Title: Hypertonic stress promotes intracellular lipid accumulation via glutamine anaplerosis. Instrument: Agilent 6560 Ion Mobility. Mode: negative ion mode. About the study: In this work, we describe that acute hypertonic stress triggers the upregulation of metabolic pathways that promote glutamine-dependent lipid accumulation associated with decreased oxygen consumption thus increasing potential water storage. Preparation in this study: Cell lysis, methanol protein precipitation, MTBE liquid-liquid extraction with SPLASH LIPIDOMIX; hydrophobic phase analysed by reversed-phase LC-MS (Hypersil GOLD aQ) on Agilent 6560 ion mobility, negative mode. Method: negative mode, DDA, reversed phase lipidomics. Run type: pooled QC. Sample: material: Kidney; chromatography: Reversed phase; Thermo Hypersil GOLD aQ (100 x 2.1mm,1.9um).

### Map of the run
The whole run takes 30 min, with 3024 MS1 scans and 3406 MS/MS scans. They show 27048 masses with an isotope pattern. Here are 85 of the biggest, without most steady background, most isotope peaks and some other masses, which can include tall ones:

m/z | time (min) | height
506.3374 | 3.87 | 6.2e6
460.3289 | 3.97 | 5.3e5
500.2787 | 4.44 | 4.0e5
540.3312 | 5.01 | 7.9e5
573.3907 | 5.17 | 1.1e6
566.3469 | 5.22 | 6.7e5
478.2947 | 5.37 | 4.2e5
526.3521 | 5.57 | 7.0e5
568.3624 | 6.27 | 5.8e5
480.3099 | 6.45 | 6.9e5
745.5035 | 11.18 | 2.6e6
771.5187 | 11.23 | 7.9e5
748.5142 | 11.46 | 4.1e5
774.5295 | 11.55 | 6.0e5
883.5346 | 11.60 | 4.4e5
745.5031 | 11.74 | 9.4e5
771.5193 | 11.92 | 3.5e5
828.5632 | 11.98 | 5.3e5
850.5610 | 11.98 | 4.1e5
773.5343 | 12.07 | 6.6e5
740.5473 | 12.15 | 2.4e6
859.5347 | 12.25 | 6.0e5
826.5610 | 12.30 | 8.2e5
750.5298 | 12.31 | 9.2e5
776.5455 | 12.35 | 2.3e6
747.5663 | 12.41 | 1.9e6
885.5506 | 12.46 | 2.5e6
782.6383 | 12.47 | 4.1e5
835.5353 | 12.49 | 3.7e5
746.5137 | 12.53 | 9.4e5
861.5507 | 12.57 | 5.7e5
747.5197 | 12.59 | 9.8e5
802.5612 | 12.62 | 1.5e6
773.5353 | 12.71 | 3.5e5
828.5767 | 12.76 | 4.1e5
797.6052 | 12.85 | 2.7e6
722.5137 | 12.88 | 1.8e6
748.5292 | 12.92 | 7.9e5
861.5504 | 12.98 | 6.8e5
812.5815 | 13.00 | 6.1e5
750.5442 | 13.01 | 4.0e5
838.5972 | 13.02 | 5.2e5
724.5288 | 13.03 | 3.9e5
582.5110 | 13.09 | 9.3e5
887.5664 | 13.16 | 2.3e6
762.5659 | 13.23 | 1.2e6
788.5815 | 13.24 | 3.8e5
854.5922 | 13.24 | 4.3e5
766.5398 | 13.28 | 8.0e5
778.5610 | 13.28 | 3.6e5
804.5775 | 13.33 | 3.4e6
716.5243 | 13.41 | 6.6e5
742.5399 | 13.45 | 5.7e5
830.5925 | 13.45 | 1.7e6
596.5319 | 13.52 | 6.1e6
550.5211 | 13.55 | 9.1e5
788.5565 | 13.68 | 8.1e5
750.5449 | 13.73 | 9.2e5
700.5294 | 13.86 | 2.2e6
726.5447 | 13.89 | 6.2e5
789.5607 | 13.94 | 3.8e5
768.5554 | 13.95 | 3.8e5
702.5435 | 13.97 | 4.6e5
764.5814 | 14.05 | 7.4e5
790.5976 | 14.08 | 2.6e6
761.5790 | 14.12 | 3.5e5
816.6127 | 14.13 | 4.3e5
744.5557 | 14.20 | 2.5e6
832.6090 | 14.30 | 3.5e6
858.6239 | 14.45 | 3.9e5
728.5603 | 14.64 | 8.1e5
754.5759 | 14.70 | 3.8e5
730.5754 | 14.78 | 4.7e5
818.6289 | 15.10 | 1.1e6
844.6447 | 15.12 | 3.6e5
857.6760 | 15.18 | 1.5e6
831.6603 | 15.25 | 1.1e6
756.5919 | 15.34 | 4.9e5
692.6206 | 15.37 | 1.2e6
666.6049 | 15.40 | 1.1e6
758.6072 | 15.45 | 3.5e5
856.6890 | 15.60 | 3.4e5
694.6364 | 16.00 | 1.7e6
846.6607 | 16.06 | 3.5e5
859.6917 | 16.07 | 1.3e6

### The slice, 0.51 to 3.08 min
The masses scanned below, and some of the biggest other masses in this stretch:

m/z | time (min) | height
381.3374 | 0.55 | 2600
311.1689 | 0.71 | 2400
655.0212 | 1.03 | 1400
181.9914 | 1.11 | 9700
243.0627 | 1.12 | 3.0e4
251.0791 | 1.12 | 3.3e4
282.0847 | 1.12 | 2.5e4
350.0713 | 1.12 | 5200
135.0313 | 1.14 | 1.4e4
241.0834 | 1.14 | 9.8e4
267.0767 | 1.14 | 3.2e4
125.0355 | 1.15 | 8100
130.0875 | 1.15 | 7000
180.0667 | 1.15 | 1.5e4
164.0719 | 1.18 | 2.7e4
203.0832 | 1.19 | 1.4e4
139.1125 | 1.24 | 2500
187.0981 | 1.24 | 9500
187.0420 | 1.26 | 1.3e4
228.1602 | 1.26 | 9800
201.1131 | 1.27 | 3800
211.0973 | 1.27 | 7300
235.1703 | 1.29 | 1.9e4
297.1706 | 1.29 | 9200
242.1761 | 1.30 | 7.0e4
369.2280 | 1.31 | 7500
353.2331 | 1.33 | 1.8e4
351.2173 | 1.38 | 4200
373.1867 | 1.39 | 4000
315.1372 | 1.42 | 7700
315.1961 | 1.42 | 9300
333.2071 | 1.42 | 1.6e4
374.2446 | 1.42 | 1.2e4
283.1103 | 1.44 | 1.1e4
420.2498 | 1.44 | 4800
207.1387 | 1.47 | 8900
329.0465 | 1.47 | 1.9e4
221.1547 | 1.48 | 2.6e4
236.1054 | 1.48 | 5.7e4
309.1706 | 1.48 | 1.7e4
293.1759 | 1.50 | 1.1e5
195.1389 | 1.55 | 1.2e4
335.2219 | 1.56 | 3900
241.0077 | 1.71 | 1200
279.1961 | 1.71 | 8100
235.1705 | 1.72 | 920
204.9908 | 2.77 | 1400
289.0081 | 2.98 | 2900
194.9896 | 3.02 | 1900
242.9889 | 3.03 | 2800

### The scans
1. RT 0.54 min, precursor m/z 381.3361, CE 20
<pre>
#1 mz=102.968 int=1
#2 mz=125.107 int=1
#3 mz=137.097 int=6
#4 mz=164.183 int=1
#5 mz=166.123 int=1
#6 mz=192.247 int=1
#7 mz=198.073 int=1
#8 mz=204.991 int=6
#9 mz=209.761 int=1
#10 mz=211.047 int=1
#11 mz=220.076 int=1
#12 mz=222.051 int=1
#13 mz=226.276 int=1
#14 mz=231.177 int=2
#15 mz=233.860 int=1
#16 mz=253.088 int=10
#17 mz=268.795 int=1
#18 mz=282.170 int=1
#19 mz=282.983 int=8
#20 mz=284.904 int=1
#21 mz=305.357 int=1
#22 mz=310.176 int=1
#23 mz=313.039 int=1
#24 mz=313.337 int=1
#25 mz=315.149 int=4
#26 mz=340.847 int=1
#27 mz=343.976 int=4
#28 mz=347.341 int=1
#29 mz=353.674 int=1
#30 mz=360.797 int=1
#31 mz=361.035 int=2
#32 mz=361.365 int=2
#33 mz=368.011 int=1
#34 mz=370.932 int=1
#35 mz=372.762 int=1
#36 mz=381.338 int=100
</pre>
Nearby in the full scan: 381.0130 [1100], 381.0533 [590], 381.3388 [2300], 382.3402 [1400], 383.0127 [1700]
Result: Not annotated.

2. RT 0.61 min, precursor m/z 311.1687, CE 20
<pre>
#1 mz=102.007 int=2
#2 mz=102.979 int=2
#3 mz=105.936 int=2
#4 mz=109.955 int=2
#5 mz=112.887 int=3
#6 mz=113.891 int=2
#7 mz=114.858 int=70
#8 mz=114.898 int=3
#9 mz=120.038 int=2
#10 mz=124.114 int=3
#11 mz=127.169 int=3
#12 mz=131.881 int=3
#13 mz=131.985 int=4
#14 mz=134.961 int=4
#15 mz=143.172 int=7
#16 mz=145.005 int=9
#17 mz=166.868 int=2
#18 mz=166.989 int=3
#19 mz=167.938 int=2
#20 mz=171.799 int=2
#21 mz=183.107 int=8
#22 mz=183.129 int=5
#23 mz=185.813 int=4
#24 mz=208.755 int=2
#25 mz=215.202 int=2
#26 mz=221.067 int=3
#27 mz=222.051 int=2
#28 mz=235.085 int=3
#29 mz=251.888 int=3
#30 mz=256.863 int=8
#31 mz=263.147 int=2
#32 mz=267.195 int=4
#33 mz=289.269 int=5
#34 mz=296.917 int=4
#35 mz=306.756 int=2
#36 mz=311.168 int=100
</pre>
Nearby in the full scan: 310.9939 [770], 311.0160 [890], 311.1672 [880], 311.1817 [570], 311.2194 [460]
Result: Best ion formula, uncertain: C17H27O3S-. This scan alone may not settle the call. The spectrum may be mixed.

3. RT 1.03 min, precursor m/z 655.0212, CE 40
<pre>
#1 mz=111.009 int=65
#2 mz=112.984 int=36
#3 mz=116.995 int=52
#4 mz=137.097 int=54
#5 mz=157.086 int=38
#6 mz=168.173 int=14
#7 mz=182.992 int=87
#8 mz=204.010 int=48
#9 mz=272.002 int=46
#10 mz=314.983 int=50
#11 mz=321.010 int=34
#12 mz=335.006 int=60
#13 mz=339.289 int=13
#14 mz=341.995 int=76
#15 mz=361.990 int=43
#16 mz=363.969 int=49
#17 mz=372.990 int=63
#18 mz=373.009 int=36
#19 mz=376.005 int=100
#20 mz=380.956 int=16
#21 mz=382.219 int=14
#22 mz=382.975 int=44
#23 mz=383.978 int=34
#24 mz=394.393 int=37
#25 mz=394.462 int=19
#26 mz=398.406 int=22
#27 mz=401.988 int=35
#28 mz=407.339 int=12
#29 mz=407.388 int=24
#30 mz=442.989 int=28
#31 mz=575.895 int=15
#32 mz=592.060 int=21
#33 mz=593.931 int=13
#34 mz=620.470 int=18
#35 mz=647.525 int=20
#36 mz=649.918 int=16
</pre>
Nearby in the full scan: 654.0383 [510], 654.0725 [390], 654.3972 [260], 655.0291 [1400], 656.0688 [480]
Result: Unassigned.

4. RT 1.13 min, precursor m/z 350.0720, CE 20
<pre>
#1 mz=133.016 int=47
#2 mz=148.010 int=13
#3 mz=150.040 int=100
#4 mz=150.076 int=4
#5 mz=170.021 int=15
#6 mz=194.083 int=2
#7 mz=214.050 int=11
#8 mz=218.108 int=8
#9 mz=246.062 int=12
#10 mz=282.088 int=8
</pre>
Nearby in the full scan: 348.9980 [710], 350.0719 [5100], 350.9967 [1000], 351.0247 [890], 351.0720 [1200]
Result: Tentatively Guanosine, Nc1nc2c(ncn2C2OC(CO)C(O)C2O)c(=O)[nH]1 or a related isomer (C10H13N5O5, [M-H+HCOONa]-). Another ion of the same compound would help confirm this.
Annotated peaks:
- m/z 214.050 C10H6N4O2-•
- m/z 150.040 C4H8NO5-

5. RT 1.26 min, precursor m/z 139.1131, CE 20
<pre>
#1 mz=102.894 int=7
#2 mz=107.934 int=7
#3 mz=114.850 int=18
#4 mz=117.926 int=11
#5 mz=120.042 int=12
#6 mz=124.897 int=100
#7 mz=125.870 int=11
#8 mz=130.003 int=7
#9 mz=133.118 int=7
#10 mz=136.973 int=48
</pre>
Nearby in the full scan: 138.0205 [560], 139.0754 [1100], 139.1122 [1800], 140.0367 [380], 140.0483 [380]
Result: Best ion formula, uncertain: C9H15O-. Some main peaks are unassigned, so the spectrum may be mixed.

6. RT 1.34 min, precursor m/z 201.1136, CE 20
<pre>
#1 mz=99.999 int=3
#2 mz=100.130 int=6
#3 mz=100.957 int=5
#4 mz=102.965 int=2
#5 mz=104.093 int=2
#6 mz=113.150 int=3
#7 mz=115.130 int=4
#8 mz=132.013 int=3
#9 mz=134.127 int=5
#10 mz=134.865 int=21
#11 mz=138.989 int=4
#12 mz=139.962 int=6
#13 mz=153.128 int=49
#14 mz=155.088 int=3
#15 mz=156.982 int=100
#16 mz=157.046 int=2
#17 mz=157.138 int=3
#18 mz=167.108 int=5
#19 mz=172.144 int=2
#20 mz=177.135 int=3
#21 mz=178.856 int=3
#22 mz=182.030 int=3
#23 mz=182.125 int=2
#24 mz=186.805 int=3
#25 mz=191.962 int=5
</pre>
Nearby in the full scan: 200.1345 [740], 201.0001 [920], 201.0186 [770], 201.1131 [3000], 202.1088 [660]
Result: Best ion formula, uncertain: C10H17O4-. Some main peaks are unassigned, so the spectrum may be mixed.

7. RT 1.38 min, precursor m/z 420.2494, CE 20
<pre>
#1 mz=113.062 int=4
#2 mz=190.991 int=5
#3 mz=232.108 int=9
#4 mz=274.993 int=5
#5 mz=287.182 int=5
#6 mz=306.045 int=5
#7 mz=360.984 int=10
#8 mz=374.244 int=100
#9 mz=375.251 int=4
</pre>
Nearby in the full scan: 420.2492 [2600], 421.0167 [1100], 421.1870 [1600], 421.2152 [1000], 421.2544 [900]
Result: Candidate ion formulas, none certain: C22H34N3O5-, score 0.28.

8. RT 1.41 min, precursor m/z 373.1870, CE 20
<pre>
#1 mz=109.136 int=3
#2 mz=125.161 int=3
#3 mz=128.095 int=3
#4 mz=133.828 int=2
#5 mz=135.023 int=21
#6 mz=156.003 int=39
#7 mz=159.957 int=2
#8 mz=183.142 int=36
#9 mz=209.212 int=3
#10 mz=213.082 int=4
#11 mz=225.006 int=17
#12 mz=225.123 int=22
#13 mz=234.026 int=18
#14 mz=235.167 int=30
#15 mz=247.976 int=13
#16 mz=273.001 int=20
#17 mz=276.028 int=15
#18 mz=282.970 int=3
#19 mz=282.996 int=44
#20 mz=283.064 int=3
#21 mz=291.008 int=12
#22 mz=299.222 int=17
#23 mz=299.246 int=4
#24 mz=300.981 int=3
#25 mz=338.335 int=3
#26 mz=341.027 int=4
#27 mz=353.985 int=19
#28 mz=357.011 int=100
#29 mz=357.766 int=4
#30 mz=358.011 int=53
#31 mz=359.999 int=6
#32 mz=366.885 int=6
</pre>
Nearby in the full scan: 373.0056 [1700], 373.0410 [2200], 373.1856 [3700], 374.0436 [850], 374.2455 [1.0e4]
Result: Best ion formula, uncertain: C18H29O8-. Some main peaks are unassigned, so the spectrum may be mixed. The spectrum may be mixed.

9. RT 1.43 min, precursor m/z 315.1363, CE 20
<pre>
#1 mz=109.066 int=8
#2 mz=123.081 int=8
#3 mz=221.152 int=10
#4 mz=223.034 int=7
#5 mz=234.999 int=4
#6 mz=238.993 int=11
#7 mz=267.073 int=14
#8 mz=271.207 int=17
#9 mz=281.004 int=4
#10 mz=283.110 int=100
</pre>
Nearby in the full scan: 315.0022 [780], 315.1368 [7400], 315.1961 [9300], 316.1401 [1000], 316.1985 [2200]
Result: Candidate ion formulas, none certain: C15H24O5P-, score 0.32. The spectrum may be mixed.

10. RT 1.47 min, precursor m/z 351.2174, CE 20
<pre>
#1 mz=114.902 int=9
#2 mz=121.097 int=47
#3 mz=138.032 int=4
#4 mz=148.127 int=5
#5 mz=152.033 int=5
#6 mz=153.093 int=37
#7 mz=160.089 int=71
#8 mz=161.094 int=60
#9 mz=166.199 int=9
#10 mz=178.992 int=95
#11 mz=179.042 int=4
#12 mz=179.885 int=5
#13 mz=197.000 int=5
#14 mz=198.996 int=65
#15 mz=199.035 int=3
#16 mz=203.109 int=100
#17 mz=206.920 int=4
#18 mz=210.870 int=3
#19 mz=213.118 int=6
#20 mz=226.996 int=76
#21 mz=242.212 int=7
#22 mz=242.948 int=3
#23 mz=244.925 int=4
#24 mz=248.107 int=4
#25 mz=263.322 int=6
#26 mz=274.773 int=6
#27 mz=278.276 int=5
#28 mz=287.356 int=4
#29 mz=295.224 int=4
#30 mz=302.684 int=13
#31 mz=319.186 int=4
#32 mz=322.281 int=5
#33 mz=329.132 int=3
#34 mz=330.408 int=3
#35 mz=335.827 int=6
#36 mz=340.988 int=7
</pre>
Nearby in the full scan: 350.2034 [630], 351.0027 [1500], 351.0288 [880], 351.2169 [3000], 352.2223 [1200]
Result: Best ion formula, uncertain: C20H31O5-. Some main peaks are unassigned, so the spectrum may be mixed.

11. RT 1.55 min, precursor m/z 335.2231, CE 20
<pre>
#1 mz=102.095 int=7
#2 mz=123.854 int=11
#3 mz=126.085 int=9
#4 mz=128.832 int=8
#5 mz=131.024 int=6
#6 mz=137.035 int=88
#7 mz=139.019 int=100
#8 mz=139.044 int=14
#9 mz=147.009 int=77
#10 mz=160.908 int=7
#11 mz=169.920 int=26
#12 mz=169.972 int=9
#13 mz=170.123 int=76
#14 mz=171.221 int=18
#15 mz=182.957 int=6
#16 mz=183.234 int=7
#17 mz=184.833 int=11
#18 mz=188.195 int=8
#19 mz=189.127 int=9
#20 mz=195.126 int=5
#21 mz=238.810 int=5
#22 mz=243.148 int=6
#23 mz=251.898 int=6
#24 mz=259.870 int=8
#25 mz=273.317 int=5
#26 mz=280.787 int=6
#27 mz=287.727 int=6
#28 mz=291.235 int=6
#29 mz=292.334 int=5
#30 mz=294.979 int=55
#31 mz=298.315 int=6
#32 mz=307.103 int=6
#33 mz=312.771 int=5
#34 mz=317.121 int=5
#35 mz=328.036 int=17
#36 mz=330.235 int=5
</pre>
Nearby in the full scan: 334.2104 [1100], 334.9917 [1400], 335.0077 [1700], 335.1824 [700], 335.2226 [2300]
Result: Best ion formula, uncertain: C20H31O4-. Some main peaks are unassigned, so the spectrum may be mixed. The spectrum may be mixed.

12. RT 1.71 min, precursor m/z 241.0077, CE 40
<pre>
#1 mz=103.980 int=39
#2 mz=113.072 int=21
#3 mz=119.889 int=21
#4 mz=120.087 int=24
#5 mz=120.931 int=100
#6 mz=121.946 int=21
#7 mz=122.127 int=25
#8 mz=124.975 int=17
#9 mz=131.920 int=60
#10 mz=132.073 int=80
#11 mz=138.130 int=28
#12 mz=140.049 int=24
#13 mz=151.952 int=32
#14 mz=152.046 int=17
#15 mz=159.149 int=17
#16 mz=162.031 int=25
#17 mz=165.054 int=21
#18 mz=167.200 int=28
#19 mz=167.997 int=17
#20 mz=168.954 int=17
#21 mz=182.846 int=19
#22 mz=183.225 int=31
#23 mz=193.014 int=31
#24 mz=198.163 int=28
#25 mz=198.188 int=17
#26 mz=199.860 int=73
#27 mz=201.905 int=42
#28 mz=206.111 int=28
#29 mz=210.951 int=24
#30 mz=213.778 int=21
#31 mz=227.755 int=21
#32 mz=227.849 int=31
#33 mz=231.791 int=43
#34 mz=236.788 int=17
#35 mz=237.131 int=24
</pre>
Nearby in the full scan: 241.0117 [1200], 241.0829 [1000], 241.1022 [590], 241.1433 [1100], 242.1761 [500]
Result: No confident match or formula.

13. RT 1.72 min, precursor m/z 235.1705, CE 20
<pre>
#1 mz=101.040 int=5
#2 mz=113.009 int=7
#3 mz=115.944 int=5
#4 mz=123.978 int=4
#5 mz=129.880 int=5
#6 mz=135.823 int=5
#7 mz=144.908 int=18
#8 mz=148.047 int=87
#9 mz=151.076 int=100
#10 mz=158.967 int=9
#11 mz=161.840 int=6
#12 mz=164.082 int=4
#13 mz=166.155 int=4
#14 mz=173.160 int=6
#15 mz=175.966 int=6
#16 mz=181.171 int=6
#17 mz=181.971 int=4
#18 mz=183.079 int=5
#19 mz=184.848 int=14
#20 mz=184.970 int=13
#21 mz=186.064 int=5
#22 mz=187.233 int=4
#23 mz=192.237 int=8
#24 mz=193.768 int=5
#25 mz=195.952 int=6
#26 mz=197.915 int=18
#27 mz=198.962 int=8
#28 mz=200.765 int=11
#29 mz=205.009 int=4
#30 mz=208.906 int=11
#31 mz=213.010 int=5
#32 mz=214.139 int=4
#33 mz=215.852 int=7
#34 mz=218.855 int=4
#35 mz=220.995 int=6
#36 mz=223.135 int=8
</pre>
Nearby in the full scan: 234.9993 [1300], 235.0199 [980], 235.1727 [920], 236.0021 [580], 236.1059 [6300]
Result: The ion is C15H23O2-. The spectrum may be mixed.

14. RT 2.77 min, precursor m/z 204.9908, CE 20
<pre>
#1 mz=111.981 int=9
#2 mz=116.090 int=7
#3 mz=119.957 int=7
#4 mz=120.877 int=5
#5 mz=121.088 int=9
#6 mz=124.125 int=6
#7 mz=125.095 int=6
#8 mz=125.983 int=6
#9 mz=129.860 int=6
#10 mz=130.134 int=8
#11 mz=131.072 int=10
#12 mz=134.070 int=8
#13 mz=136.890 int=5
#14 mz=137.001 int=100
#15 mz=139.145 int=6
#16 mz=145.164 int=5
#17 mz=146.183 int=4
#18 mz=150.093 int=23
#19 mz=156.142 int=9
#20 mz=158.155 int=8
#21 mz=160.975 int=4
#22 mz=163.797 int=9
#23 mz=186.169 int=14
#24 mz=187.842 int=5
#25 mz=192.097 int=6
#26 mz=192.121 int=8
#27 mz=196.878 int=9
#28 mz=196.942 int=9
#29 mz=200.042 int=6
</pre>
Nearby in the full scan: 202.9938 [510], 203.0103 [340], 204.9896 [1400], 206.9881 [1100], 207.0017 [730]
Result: Best ion formula, uncertain: C6H6O6P-.

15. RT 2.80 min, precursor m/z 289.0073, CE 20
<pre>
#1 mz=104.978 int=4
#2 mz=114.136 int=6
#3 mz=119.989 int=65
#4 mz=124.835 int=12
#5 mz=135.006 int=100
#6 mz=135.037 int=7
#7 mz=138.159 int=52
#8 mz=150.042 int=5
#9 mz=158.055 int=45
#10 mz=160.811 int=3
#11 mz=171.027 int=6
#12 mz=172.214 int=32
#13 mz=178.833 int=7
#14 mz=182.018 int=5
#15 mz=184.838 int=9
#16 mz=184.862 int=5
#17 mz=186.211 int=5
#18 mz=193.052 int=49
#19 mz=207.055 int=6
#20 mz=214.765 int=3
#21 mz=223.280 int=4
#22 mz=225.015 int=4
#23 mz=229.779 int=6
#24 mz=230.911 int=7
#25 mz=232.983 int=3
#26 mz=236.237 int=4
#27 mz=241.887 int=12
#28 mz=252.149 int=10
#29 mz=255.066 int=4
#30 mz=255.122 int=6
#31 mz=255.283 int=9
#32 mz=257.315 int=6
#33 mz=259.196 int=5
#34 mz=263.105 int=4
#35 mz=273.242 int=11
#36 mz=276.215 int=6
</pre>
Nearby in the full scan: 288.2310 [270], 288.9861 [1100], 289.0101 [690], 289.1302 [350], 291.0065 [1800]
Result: Best ion formula, uncertain: C15H7ClFO3-. Some main peaks are unassigned, so the spectrum may be mixed. The spectrum may be mixed.

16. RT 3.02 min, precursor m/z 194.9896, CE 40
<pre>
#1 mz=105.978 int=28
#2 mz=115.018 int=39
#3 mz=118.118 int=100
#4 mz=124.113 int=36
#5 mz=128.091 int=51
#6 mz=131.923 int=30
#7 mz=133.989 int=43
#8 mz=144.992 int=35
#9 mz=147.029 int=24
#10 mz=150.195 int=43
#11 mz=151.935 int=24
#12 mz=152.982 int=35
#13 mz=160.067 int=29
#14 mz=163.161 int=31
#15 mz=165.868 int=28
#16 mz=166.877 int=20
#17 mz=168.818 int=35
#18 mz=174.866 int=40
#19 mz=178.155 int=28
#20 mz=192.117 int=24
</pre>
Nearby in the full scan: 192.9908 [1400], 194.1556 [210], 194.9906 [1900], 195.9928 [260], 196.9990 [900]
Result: No confident match or formula.

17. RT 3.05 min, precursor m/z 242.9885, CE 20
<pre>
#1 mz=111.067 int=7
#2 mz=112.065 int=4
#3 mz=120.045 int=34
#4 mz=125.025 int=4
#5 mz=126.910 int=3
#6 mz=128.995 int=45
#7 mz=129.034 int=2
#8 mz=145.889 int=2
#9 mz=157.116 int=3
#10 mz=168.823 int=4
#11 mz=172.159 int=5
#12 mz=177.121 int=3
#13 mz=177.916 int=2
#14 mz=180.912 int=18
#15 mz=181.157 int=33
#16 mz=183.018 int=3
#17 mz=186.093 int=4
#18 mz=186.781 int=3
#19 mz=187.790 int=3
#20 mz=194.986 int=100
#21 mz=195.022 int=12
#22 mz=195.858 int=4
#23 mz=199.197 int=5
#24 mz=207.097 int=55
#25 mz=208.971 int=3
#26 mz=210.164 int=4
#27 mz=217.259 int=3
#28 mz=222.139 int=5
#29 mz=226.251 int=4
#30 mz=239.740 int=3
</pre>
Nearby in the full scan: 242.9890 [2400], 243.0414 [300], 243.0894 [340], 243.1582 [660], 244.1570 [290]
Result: Best ion formula, uncertain: C8HF6O2-. Some main peaks are unassigned, so the spectrum may be mixed.

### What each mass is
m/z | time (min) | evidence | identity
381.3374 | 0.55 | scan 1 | unassigned
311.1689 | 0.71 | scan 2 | tentatively C17H27O3S- (the spectrum may be mixed)
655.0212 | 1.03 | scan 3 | unassigned
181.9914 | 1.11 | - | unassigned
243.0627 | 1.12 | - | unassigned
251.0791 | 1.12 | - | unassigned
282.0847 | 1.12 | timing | probably [M-H]- of the molecule that gives 350.0713 (tentatively Guanosine or an isomer)
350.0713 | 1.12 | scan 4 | tentatively Guanosine or an isomer, C10H13N5O5 [M-H+HCOONa]-
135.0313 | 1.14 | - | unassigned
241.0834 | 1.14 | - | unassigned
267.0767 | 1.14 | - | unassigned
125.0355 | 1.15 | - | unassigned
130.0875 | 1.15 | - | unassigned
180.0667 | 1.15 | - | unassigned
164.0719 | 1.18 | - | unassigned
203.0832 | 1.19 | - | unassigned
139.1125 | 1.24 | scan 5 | tentatively C9H15O- (the spectrum may be mixed)
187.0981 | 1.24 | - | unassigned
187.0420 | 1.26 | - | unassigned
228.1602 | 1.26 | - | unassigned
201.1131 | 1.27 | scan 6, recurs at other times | tentatively C10H17O4- (the spectrum may be mixed) (perhaps background, or a peak's tail)
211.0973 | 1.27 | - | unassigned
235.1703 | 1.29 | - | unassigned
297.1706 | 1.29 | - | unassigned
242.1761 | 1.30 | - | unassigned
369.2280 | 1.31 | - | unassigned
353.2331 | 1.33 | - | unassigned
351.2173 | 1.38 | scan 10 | tentatively C20H31O5- (the spectrum may be mixed)
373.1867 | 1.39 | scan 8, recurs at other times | tentatively C18H29O8- (the spectrum may be mixed) (perhaps background, or a peak's tail)
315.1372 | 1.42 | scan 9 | unassigned
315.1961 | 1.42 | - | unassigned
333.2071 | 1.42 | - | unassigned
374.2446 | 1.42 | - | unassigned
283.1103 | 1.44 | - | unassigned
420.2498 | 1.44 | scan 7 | unassigned
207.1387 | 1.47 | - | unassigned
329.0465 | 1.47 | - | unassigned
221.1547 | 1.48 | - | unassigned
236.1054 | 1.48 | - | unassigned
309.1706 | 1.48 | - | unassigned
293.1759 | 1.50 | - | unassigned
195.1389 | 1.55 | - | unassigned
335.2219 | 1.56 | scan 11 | tentatively C20H31O4- (the spectrum may be mixed)
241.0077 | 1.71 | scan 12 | unassigned
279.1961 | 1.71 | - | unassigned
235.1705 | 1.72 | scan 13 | probably C15H23O2- (the spectrum may be mixed)
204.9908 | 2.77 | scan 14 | tentatively C6H6O6P-
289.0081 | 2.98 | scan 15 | tentatively C15H7ClFO3- (the spectrum may be mixed)
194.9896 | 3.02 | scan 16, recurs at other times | unassigned (perhaps background, or a peak's tail)
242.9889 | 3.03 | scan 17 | tentatively C8HF6O2- (the spectrum may be mixed)

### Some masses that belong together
- At 1.12 min, 2 masses probably come from one molecule, tentatively Guanosine or an isomer (C10H13N5O5): 350.0713 [M-H+HCOONa]- and 282.0847 [M-H]-.